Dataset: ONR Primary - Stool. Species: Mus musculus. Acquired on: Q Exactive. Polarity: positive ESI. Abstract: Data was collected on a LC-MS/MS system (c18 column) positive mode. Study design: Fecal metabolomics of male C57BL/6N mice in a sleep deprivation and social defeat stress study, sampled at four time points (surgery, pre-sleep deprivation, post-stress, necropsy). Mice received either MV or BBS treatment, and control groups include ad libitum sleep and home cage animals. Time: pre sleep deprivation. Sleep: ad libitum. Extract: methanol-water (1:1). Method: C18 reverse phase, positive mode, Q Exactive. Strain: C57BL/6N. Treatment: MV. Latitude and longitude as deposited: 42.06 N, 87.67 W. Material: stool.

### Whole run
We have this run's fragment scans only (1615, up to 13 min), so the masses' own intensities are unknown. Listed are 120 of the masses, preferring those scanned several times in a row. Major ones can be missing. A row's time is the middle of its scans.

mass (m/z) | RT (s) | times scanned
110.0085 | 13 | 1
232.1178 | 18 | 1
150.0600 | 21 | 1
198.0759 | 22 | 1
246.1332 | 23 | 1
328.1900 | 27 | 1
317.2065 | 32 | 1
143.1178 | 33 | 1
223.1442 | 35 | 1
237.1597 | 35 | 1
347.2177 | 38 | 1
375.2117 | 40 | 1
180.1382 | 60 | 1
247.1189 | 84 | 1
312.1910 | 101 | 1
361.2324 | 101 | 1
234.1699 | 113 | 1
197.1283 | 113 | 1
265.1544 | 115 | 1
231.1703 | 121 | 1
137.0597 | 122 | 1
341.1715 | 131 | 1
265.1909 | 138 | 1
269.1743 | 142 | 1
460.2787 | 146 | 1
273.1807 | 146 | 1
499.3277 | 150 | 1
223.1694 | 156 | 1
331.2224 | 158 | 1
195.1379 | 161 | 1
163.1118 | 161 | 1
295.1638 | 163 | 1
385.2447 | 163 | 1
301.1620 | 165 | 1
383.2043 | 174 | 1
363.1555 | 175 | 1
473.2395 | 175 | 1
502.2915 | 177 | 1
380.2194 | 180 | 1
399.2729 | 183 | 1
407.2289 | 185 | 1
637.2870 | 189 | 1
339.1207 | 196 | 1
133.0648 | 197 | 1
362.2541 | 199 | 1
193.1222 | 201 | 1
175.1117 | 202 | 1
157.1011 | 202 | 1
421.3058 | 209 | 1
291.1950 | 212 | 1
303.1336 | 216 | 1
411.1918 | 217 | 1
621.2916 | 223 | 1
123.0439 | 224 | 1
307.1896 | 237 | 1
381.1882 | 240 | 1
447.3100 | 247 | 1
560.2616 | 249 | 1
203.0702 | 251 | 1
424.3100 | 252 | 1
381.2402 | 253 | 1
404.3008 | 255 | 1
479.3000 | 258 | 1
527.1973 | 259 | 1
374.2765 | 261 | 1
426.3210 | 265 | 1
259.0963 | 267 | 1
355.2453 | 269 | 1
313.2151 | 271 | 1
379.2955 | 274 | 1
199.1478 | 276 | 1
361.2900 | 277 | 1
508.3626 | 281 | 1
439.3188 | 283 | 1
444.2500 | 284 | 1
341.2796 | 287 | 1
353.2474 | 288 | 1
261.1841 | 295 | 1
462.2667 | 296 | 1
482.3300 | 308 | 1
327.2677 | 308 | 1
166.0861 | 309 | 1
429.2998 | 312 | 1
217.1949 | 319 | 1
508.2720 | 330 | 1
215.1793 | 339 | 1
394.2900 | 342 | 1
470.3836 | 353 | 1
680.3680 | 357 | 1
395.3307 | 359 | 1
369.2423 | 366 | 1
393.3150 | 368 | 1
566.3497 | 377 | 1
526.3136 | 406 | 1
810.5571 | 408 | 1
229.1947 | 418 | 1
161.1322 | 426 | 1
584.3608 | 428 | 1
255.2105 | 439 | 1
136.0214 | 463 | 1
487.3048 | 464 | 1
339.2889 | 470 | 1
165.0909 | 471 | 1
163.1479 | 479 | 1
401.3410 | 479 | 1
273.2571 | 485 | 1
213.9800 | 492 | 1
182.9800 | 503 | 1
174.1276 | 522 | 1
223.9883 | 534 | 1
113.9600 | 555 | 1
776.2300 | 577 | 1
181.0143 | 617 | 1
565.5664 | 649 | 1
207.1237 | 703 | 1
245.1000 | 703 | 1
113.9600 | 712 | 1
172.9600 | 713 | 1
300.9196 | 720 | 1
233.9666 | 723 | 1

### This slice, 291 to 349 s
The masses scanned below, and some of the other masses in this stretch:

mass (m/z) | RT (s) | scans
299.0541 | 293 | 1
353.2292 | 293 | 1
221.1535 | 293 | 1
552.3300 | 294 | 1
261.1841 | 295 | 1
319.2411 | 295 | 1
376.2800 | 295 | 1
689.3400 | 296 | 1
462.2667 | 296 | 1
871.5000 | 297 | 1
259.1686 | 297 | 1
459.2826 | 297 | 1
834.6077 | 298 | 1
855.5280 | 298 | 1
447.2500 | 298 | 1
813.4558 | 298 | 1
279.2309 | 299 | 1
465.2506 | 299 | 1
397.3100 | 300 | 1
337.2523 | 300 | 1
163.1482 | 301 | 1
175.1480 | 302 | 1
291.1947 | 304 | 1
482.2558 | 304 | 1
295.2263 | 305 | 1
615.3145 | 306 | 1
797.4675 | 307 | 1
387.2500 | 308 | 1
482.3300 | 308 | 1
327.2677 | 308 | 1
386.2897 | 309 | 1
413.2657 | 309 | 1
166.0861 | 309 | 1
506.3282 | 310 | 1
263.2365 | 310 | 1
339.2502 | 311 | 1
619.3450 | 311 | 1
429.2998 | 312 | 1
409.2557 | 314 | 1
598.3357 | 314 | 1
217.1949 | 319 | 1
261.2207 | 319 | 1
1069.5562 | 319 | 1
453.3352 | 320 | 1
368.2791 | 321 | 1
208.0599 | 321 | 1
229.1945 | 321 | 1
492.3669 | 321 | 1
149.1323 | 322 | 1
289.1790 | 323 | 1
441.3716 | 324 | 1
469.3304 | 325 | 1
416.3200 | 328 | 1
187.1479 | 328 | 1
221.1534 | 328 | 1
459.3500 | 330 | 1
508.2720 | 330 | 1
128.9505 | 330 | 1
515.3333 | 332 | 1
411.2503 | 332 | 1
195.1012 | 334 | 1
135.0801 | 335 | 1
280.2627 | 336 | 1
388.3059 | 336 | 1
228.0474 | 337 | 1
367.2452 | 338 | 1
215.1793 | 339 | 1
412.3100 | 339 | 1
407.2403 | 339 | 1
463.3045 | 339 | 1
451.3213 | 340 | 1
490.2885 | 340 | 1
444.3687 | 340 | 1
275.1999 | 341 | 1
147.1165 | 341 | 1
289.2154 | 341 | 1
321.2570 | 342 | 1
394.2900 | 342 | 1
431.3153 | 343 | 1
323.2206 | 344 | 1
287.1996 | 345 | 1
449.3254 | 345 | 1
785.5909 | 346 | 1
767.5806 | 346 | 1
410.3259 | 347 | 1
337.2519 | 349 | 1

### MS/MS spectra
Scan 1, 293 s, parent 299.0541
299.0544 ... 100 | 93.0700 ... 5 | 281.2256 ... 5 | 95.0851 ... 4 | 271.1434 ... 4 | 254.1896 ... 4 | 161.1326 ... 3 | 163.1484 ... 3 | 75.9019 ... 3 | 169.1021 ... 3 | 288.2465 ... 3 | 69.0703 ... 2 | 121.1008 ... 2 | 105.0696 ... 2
Ion formula C16H11O6+; adduct and structure open. This scan alone may not settle the call.

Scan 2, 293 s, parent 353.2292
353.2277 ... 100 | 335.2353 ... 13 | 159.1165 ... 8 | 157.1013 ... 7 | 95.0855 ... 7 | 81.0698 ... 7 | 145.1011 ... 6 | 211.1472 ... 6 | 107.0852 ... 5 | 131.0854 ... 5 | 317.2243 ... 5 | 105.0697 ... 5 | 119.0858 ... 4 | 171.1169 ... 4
Best ion formula, uncertain: C18H34NaO5+. This scan alone may not settle the call. Confidence 0.72.
Peak assignments: 81.0698 C6H9+; 95.0855 C7H11+; 105.0697 C8H9+; 107.0852 C8H11+; 119.0858 C9H11+; 131.0854 C10H11+; 145.1011 C11H13+; 157.1013 C12H13+; 159.1165 C12H15+; 171.1169 C13H15+; 211.1472 C16H19+; 353.2277 precursor

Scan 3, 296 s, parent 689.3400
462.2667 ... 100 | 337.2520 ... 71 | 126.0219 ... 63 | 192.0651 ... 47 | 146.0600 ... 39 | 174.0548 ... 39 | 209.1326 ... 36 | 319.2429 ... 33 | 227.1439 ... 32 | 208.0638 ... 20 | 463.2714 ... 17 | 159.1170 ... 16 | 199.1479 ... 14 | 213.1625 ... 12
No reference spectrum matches. No formula scored well. Fragments with one fitting formula: 159.1170 C12H15+.

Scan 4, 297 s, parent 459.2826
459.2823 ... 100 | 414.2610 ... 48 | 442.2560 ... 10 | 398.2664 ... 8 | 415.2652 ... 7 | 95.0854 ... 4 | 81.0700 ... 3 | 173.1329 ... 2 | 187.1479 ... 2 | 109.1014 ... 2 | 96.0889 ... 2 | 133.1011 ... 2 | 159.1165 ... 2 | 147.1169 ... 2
Ion C24H40N2NaO5+, likely [M+Na]+ of C24H40N2O5; structure open. Confidence 0.75.
Peak assignments: 81.0700 C6H9+; 95.0854 C7H11+; 109.1014 C8H13+; 133.1011 C10H13+; 147.1169 C11H15+; 159.1165 C12H15+; 173.1329 C13H17+; 187.1479 C14H19+; 398.2664 C23H37NNaO3+ loss of CH3NO2; 414.2610 C23H37NNaO4+ loss of CH3NO; 442.2560 C24H37NNaO5+ loss of NH3; 459.2823 precursor

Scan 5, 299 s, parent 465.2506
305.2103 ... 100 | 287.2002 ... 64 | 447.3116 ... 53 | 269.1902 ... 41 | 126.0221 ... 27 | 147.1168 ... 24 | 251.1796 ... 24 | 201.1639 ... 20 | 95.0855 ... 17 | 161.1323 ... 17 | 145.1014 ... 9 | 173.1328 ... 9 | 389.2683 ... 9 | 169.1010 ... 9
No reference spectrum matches. No formula scored well. Fragments with one fitting formula: 173.1328 C13H17+, 169.1010 C13H13+, 161.1323 C12H17+, 147.1168 C11H15+, 145.1014 C11H13+, 95.0855 C7H11+.

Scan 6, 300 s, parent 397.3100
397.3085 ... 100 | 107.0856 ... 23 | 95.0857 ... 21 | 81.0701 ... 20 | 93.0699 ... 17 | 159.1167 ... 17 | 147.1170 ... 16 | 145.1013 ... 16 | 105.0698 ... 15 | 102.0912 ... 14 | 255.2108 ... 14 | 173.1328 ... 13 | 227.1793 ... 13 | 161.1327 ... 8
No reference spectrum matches. No formula scored well. Fragments with one fitting formula: 173.1328 C13H17+, 161.1327 C12H17+, 159.1167 C12H15+, 147.1170 C11H15+, 145.1013 C11H13+, 107.0856 C8H11+, 105.0698 C8H9+, 102.0912 C5H12NO+, 95.0857 C7H11+, 93.0699 C7H9+, 81.0701 C6H9+.

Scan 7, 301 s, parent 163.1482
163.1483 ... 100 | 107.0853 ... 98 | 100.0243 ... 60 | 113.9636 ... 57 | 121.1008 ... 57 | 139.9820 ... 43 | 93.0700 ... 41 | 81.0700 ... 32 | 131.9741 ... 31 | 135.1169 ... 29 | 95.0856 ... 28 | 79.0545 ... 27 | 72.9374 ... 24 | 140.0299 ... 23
Ion formula C12H19+; adduct and structure open.

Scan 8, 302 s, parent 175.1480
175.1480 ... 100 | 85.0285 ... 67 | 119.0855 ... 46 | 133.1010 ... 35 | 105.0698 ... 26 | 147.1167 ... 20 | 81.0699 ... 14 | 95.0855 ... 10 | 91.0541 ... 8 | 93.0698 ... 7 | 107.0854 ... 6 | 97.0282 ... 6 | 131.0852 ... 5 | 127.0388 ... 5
Ion formula C13H19+; adduct and structure open. Confidence 1.00.
Peak assignments: 81.0699 C6H9+ loss of C7H10; 91.0541 C7H7+ loss of C6H12; 93.0698 C7H9+ loss of C6H10; 95.0855 C7H11+ loss of C6H8; 105.0698 C8H9+ loss of C5H10; 107.0854 C8H11+ loss of C5H8; 119.0855 C9H11+ loss of C4H8; 131.0852 C10H11+ loss of C3H8; 133.1010 C10H13+ loss of C3H6; 147.1167 C11H15+ loss of C2H4; 175.1480 precursor

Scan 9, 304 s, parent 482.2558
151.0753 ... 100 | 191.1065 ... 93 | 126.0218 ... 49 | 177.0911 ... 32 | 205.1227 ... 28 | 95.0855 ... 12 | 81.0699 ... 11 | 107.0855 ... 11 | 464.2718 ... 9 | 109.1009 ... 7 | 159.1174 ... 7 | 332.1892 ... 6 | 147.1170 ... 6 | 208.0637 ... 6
Ion C25H40NO6S+, likely [M+H]+ of C25H39NO6S; structure open. Confidence 0.85.
Peak assignments: 81.0699 C6H9+; 95.0855 C7H11+; 107.0855 C8H11+; 109.1009 C8H13+; 126.0218 C2H8NO3S+; 147.1170 C11H15+; 151.0753 C9H11O2+; 159.1174 C12H15+; 177.0911 C11H13O2+; 191.1065 C12H15O2+; 205.1227 C13H17O2+; 208.0637 C7H14NO4S+; 332.1892 C16H30NO4S+ loss of C9H10O2
Possible structures for C25H39NO6S [M+H]+ (probability): 16% CC(=CCCC1(C)CCc2cc(O)c(C)c(C)c2O1)CCCC(C)C(=O)NCCS(=O)(=O)O (in silico); 84% not listed

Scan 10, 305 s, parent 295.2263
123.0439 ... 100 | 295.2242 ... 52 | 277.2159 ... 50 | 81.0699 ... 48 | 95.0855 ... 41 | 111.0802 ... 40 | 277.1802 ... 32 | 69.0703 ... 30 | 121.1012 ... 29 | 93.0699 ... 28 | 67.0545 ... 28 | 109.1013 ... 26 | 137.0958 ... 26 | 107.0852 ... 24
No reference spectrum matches. No formula scored well. Neutral losses: H2O to 277.2159. Fragments with one fitting formula: 137.0958 C9H13O+, 123.0439 C7H7O2+, 121.1012 C9H13+, 111.0802 C7H11O+, 109.1013 C8H13+, 107.0852 C8H11+, 95.0855 C7H11+, 93.0699 C7H9+, 81.0699 C6H9+, 69.0703 C5H9+, 67.0545 C5H7+.

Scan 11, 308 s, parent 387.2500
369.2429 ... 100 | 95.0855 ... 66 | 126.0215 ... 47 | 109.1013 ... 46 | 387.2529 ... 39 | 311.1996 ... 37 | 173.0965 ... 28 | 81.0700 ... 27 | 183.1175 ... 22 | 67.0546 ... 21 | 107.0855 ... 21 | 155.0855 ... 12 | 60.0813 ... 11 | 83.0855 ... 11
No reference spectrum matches. No formula scored well. Fragments with one fitting formula: 155.0855 C12H11+, 109.1013 C8H13+, 107.0855 C8H11+, 95.0855 C7H11+, 83.0855 C6H11+, 81.0700 C6H9+, 67.0546 C5H7+, 60.0813 C3H10N+.

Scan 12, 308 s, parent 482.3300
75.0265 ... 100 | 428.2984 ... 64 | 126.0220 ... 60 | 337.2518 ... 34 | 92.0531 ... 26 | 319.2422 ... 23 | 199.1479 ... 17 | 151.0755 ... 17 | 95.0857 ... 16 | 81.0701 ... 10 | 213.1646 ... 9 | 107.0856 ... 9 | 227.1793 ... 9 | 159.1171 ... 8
Tentatively CSCCNC(=O)CCC(C)C1CCC2C3C(O)CC4CC(O)CCC4(C)C3CC(O)C12C or a related isomer (C27H47NO4S, [M+H]+). Confidence 0.52. Class: Steroids and steroid derivatives.
Peak assignments: 75.0265 C3H7S+; 81.0701 C6H9+; 92.0531 C3H10NS+; 95.0857 C7H11+; 107.0856 C8H11+; 126.0220 C2H8NO3S+; 151.0755 C9H11O2+; 159.1171 C12H15+; 199.1479 C15H19+; 213.1646 C16H21+; 227.1793 C17H23+; 319.2422 C24H31+; 337.2518 C24H33O+; 428.2984 C27H42NOS+ loss of 3 H2O
Possible structures for C27H47NO4S [M+H]+ (probability): 40% CSCCNC(=O)CCC(C)C1CCC2C3C(O)CC4CC(O)CCC4(C)C3CC(O)C12C; 13% CSCCNC(=O)CCC(C)C1CCC2C3C(O)C(O)C4CC(O)CCC4(C)C3CCC12C; 47% not listed

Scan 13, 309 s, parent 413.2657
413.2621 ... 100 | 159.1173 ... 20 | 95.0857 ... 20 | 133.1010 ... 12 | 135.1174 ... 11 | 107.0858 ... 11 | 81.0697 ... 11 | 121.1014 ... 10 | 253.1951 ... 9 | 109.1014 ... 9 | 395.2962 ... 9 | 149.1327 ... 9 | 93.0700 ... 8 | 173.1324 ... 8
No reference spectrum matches. No formula scored well. Fragments with one fitting formula: 173.1324 C13H17+, 159.1173 C12H15+, 149.1327 C11H17+, 135.1174 C10H15+, 133.1010 C10H13+, 121.1014 C9H13+, 109.1014 C8H13+, 107.0858 C8H11+, 95.0857 C7H11+, 93.0700 C7H9+, 81.0697 C6H9+.

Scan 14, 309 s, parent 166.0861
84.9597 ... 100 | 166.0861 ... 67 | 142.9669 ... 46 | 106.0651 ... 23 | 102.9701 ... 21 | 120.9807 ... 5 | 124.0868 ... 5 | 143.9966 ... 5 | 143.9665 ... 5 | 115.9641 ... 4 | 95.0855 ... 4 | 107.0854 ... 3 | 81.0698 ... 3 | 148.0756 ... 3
Ion formula C9H12NO2+; adduct and structure open. Some main peaks are unassigned, so the spectrum may be mixed.

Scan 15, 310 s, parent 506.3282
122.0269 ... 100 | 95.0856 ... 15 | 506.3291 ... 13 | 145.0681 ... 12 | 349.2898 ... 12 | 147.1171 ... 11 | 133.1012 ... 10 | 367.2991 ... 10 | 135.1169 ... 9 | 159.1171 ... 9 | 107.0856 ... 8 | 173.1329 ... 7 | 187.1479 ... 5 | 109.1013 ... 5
Best ion formula, uncertain: C29H48NO4S+. Confidence 0.53.
Peak assignments: 95.0856 C7H11+; 107.0856 C8H11+; 109.1013 C8H13+; 122.0269 C3H8NO2S+; 133.1012 C10H13+; 135.1169 C10H15+; 145.0681 C7H13OS+; 147.1171 C11H15+; 159.1171 C12H15+; 173.1329 C13H17+; 187.1479 C14H19+; 349.2898 C26H37+; 367.2991 C26H39O+ loss of C3H9NO3S; 506.3291 precursor

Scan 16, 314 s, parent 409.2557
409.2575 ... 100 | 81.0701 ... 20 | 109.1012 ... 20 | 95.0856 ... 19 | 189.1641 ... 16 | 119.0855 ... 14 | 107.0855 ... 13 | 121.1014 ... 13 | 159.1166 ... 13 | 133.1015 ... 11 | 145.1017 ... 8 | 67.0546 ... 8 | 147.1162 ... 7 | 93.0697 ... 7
Best ion formula, uncertain: C21H38NaO6+. This scan alone may not settle the call. Confidence 0.87.
Peak assignments: 67.0546 C5H7+; 81.0701 C6H9+; 93.0697 C7H9+; 95.0856 C7H11+; 107.0855 C8H11+; 109.1012 C8H13+; 119.0855 C9H11+; 121.1014 C9H13+; 133.1015 C10H13+; 145.1017 C11H13+; 147.1162 C11H15+; 159.1166 C12H15+; 189.1641 C14H21+; 409.2575 precursor

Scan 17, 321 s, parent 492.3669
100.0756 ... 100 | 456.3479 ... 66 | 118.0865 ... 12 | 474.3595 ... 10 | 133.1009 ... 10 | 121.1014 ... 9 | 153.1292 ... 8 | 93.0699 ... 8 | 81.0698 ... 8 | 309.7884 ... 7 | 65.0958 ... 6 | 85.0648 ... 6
Tentatively Val-DCA, CC(C)C(NC(=O)CCC(C)C1CCC2C3CCC4CC(O)CCC4(C)C3CC(O)C12C)C(=O)O or a related isomer (C29H49NO5, [M+H]+). Confidence 0.69.
Peak assignments: 81.0698 C6H9+; 85.0648 C5H9O+; 93.0699 C7H9+; 100.0756 C5H10NO+; 118.0865 C5H12NO2+; 121.1014 C9H13+; 133.1009 C10H13+; 456.3479 C29H46NO3+ loss of 2 H2O; 474.3595 C29H48NO4+ loss of H2O

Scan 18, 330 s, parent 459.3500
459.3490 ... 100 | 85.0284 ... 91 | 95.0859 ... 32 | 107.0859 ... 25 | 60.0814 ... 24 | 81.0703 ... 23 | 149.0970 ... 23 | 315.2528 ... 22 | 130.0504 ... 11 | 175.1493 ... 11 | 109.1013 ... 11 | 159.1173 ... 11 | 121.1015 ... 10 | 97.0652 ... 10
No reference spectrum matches. No formula scored well. Fragments with one fitting formula: 159.1173 C12H15+, 130.0504 C5H8NO3+, 121.1015 C9H13+, 109.1013 C8H13+, 107.0859 C8H11+, 97.0652 C6H9O+, 95.0859 C7H11+, 85.0284 C4H5O2+, 81.0703 C6H9+, 60.0814 C3H10N+.

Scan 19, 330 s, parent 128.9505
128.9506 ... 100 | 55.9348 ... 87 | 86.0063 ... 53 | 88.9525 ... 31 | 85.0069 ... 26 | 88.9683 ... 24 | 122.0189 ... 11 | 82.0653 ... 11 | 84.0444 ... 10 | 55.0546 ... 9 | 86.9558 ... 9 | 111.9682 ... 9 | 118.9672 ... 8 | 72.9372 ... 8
Reads as inorganic or metal-containing ion. Confidence 0.80.

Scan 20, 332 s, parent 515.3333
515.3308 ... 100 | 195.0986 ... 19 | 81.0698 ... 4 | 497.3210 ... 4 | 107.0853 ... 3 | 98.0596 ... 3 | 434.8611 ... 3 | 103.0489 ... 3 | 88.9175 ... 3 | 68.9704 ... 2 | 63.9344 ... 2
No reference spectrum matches. No formula scored well. Fragments with one fitting formula: 107.0853 C8H11+, 81.0698 C6H9+.

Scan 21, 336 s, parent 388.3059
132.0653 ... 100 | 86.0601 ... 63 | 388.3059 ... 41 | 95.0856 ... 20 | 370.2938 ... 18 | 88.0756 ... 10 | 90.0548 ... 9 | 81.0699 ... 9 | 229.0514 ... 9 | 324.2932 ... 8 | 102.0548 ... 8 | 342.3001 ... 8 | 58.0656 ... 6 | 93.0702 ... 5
Ion C21H42NO5+, likely [M+H]+ of C21H41NO5; structure open. Confidence 0.83.
Peak assignments: 58.0656 C3H8N+; 81.0699 C6H9+; 86.0601 C4H8NO+; 88.0756 C4H10NO+; 90.0548 C3H8NO2+; 93.0702 C7H9+; 95.0856 C7H11+; 102.0548 C4H8NO2+; 132.0653 C5H10NO3+; 342.3001 C20H40NO3+ loss of CH2O2; 370.2938 C21H40NO4+ loss of H2O; 388.3059 precursor

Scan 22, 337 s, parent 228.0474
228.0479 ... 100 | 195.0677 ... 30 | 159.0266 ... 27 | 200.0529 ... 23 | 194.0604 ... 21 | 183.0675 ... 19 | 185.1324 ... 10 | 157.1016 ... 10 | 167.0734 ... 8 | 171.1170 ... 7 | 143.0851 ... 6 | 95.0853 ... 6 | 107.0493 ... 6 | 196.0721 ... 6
Ion formula C13H10NOS+; adduct and structure open. Confidence 1.00.
Peak assignments: 107.0493 C7H7O+ loss of C6H3NS; 159.0266 C10H7S+ loss of C3H3NO; 167.0734 C12H9N+•; 183.0675 C12H9NO+•; 194.0604 C13H8NO+ loss of H2S; 195.0677 C13H9NO+•; 200.0529 C12H10NS+ loss of CO; 228.0479 precursor

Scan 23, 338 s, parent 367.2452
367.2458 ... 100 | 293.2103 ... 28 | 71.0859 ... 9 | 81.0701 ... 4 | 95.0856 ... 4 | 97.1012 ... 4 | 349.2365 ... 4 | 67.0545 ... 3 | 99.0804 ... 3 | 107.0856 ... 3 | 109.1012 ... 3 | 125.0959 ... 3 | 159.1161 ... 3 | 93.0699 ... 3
Ion formula C21H35O5+; adduct and structure open. Confidence 0.96.
Peak assignments: 67.0545 C5H7+; 71.0859 C5H11+; 81.0701 C6H9+; 93.0699 C7H9+; 95.0856 C7H11+; 97.1012 C7H13+; 99.0804 C6H11O+; 107.0856 C8H11+; 109.1012 C8H13+; 125.0959 C8H13O+; 159.1161 C12H15+; 293.2103 C18H29O3+ loss of C3H6O2; 349.2365 C21H33O4+ loss of H2O; 367.2458 precursor

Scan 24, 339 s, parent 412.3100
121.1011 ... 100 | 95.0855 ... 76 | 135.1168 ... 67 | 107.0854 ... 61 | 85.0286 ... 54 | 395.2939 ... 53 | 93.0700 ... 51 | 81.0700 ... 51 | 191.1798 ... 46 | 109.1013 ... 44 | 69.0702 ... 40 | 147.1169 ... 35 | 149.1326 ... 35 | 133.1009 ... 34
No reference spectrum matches. No formula scored well. Fragments with one fitting formula: 149.1326 C11H17+, 147.1169 C11H15+, 135.1168 C10H15+, 133.1009 C10H13+, 121.1011 C9H13+, 109.1013 C8H13+, 107.0854 C8H11+, 95.0855 C7H11+, 93.0700 C7H9+, 85.0286 C4H5O2+, 81.0700 C6H9+, 69.0702 C5H9+.

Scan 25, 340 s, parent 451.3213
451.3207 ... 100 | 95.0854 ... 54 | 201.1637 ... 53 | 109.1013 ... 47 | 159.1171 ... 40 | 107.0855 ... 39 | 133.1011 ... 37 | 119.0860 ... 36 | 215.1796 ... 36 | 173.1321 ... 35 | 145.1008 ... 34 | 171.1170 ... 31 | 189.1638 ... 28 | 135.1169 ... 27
Ion formula C30H43O3+; adduct and structure open. Confidence 1.00.
Peak assignments: 95.0854 C7H11+; 107.0855 C8H11+; 109.1013 C8H13+; 119.0860 C9H11+; 133.1011 C10H13+; 135.1169 C10H15+; 145.1008 C11H13+; 159.1171 C12H15+; 171.1170 C13H15+; 173.1321 C13H17+; 189.1638 C14H21+; 201.1637 C15H21+; 215.1796 C16H23+; 451.3207 precursor

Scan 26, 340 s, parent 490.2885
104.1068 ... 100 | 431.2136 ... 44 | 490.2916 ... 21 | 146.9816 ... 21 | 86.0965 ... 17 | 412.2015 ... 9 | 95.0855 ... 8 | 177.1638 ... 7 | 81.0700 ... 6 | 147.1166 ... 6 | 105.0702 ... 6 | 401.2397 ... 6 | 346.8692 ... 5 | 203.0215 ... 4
Lipid LPC 14:0 (C22H46NO7P, [M+Na]+); chains and positions are not fixed. Confidence 0.95.
Peak assignments: 81.0700 C6H9+; 86.0965 C5H12N+; 95.0855 C7H11+; 104.1068 C5H14NO+; 105.0702 C8H9+; 146.9816 C2H5NaO4P+; 147.1166 C11H15+; 177.1638 C13H21+; 490.2916 precursor

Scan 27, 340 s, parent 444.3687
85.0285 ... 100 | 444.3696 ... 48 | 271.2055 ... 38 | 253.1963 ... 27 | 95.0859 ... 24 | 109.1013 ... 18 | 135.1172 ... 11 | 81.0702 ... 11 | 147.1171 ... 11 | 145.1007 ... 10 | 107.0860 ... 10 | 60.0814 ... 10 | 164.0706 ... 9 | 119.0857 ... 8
Fragments are those of a acylcarnitine. Mass fits CAR 18:0;O, C25H49NO5, as [M+H]+.
Peak assignments: 60.0814 C3H10N+; 81.0702 C6H9+; 85.0285 C4H5O2+; 95.0859 C7H11+; 107.0860 C8H11+; 109.1013 C8H13+; 119.0857 C9H11+; 135.1172 C10H15+; 145.1007 C11H13+; 147.1171 C11H15+; 164.0706 C9H10NO2+; 444.3696 precursor

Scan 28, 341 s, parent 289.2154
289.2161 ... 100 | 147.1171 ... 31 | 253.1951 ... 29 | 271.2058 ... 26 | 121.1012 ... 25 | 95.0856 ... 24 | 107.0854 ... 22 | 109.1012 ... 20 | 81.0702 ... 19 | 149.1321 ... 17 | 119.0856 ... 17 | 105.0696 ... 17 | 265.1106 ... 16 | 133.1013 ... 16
Ion formula C19H29O2+; adduct and structure open. Confidence 1.00.
Peak assignments: 81.0702 C6H9+; 95.0856 C7H11+ loss of C12H18O2; 105.0696 C8H9+ loss of C11H20O2; 107.0854 C8H11+ loss of C11H18O2; 109.1012 C8H13+ loss of C11H16O2; 119.0856 C9H11+ loss of C10H18O2; 121.1012 C9H13+ loss of C10H16O2; 133.1013 C10H13+ loss of C9H16O2; 147.1171 C11H15+ loss of C8H14O2; 149.1321 C11H17+ loss of C8H12O2; 253.1951 C19H25+ loss of 2 H2O; 271.2058 C19H27O+ loss of H2O; 289.2161 precursor

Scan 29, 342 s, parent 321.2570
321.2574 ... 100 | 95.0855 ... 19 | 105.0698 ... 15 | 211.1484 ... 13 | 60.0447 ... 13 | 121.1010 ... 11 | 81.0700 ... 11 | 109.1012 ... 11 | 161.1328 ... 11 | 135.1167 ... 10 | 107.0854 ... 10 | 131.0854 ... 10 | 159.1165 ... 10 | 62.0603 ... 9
Best ion formula, uncertain: C24H33+. Confidence 0.52.
Peak assignments: 81.0700 C6H9+; 95.0855 C7H11+; 105.0698 C8H9+; 107.0854 C8H11+; 109.1012 C8H13+; 121.1010 C9H13+; 131.0854 C10H11+ loss of C14H22; 135.1167 C10H15+ loss of C14H18; 159.1165 C12H15+ loss of C12H18; 161.1328 C12H17+ loss of C12H16; 211.1484 C16H19+ loss of C8H14; 321.2574 precursor

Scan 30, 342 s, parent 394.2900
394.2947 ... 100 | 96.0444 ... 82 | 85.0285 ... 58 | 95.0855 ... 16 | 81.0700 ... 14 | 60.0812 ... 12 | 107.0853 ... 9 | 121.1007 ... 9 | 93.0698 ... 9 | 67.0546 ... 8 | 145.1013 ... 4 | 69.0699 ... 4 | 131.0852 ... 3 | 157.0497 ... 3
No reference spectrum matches. No formula scored well. Fragments with one fitting formula: 145.1013 C11H13+, 121.1007 C9H13+, 107.0853 C8H11+, 96.0444 C5H6NO+, 95.0855 C7H11+, 93.0698 C7H9+, 85.0285 C4H5O2+, 81.0700 C6H9+, 67.0546 C5H7+, 60.0812 C3H10N+.

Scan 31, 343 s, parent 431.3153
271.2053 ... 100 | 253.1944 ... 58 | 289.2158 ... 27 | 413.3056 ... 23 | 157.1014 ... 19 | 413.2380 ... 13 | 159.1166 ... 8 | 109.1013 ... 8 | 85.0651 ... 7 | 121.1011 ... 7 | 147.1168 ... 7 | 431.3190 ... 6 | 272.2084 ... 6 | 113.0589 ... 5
Ion formula C27H43O4+; adduct and structure open. Confidence 1.00. Class: Steroids and steroid derivatives.
Peak assignments: 85.0651 C5H9O+; 109.1013 C8H13+; 113.0589 C6H9O2+; 121.1011 C9H13+; 147.1168 C11H15+; 157.1014 C12H13+; 159.1166 C12H15+; 253.1944 C19H25+ loss of C8H18O4; 271.2053 C19H27O+ loss of C8H16O3; 289.2158 C19H29O2+ loss of C8H14O2; 413.3056 C27H41O3+ loss of H2O; 431.3190 precursor

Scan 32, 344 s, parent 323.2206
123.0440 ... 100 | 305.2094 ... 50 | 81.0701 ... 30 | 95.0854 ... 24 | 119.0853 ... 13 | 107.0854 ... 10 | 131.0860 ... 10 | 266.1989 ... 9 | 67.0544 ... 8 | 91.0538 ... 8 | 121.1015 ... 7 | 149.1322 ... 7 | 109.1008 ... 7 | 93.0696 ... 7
Ion C19H31O4+, likely [M+H]+ of C19H30O4; structure open. Confidence 0.73.
Peak assignments: 67.0544 C5H7+; 81.0701 C6H9+; 91.0538 C7H7+; 93.0696 C7H9+; 95.0854 C7H11+; 107.0854 C8H11+; 109.1008 C8H13+; 119.0853 C9H11+; 121.1015 C9H13+; 123.0440 C7H7O2+; 131.0860 C10H11+ loss of C9H20O4; 149.1322 C11H17+ loss of C8H14O4

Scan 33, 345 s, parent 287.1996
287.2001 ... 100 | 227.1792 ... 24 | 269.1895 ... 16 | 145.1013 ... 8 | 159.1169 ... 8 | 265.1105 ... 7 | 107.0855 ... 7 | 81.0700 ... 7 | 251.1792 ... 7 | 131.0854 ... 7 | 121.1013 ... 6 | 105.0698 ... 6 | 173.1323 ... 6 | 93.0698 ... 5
Ion formula C19H27O2+; adduct and structure open. Confidence 1.00.
Peak assignments: 81.0700 C6H9+; 93.0698 C7H9+ loss of C12H18O2; 105.0698 C8H9+ loss of C11H18O2; 107.0855 C8H11+ loss of C11H16O2; 121.1013 C9H13+ loss of C10H14O2; 131.0854 C10H11+ loss of C9H16O2; 145.1013 C11H13+ loss of C8H14O2; 159.1169 C12H15+ loss of C7H12O2; 173.1323 C13H17+ loss of C6H10O2; 227.1792 C17H23+ loss of C2H4O2; 251.1792 C19H23+ loss of 2 H2O; 269.1895 C19H25O+ loss of H2O; 287.2001 precursor

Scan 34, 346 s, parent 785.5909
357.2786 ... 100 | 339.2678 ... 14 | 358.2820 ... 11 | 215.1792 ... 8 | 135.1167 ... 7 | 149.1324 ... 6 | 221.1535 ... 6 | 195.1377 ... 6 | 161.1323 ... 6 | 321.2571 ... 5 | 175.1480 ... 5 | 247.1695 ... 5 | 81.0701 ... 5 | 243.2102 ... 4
Ion formula C48H81O8+; adduct and structure open. Confidence 1.00.
Peak assignments: 81.0701 C6H9+; 135.1167 C10H15+; 149.1324 C11H17+; 161.1323 C12H17+; 175.1480 C13H19+; 195.1377 C12H19O2+; 215.1792 C16H23+; 221.1535 C14H21O2+; 243.2102 C18H27+; 247.1695 C16H23O2+; 321.2571 C24H33+; 339.2678 C24H35O+; 357.2786 C24H37O2+

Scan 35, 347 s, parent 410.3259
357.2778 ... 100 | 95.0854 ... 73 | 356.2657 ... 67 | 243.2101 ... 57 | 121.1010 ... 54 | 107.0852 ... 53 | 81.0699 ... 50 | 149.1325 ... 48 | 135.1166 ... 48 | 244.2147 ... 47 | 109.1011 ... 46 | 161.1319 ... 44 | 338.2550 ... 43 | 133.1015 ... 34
Ion formula C24H44NO4+; adduct and structure open. Confidence 1.00.
Peak assignments: 81.0699 C6H9+; 95.0854 C7H11+; 107.0852 C8H11+; 109.1011 C8H13+; 121.1010 C9H13+; 133.1015 C10H13+; 135.1166 C10H15+; 149.1325 C11H17+; 161.1319 C12H17+; 357.2778 C24H37O2+ loss of 2 H2O + NH3

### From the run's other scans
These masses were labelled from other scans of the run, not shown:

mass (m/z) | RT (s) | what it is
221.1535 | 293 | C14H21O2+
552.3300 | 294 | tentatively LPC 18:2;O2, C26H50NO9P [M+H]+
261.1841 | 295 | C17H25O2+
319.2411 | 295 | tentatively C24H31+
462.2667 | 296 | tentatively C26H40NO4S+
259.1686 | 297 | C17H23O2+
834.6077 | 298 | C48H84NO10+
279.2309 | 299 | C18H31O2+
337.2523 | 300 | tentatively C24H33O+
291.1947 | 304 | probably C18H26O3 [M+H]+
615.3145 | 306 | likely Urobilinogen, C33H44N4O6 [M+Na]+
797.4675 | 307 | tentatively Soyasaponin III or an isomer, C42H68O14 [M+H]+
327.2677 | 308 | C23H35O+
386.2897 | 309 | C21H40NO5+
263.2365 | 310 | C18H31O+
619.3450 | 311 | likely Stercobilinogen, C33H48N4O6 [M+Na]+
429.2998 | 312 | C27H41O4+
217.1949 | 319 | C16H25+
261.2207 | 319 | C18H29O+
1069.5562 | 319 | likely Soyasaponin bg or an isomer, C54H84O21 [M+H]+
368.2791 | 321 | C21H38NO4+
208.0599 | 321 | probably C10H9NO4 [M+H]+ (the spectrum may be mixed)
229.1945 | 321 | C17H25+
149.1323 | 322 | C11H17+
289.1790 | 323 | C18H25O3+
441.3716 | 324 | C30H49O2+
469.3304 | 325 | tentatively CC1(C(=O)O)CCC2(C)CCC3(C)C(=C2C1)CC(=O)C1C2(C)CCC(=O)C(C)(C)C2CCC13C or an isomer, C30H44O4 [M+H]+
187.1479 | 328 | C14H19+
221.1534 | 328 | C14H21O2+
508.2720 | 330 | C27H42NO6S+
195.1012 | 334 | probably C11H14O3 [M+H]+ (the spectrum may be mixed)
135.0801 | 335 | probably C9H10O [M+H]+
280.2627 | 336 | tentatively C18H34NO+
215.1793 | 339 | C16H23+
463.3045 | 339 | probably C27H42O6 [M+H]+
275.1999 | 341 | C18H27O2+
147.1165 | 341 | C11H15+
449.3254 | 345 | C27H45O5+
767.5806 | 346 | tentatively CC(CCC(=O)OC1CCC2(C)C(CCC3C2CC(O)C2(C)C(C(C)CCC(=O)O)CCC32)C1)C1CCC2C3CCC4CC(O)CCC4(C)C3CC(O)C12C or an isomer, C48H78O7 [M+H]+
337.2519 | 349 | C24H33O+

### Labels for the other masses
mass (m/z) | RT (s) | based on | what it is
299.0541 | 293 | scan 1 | probably C16H11O6+
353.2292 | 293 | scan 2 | tentatively C18H34NaO5+
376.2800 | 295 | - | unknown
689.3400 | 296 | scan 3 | unknown
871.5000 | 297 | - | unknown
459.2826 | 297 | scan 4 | probably C24H40N2O5 [M+Na]+
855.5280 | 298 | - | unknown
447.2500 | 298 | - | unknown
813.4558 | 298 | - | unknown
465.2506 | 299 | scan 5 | unknown
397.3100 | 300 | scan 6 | unknown
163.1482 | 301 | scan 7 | probably C12H19+
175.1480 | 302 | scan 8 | C13H19+
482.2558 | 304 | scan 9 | probably C25H39NO6S [M+H]+
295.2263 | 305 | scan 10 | unknown
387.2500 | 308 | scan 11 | unknown
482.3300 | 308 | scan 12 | tentatively CSCCNC(=O)CCC(C)C1CCC2C3C(O)CC4CC(O)CCC4(C)C3CC(O)C12C or an isomer, C27H47NO4S [M+H]+
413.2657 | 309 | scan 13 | unknown
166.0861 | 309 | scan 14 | probably C9H12NO2+ (the spectrum may be mixed)
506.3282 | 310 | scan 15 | tentatively C29H48NO4S+
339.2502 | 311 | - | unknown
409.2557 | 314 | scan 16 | tentatively C21H38NaO6+
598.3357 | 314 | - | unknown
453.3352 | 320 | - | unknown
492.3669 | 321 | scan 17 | tentatively Val-DCA or an isomer, C29H49NO5 [M+H]+
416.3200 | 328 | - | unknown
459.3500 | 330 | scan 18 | unknown
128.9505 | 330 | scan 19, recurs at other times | probably an inorganic or metal-containing ion (perhaps background, or a peak's tail)
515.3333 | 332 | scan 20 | unknown
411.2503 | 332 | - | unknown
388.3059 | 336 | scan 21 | probably C21H41NO5 [M+H]+
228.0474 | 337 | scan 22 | C13H10NOS+
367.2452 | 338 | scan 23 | C21H35O5+
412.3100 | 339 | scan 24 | unknown
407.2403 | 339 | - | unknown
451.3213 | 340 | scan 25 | C30H43O3+
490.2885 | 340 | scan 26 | LPC 14:0, C22H46NO7P [M+Na]+
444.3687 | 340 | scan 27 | CAR 18:0;O, C25H49NO5 [M+H]+
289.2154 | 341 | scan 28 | C19H29O2+
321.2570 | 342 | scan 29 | tentatively C24H33+
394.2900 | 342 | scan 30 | unknown
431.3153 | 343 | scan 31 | C27H43O4+
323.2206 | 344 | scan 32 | probably C19H30O4 [M+H]+
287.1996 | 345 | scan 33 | C19H27O2+
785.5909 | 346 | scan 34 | C48H81O8+
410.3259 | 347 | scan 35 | C24H44NO4+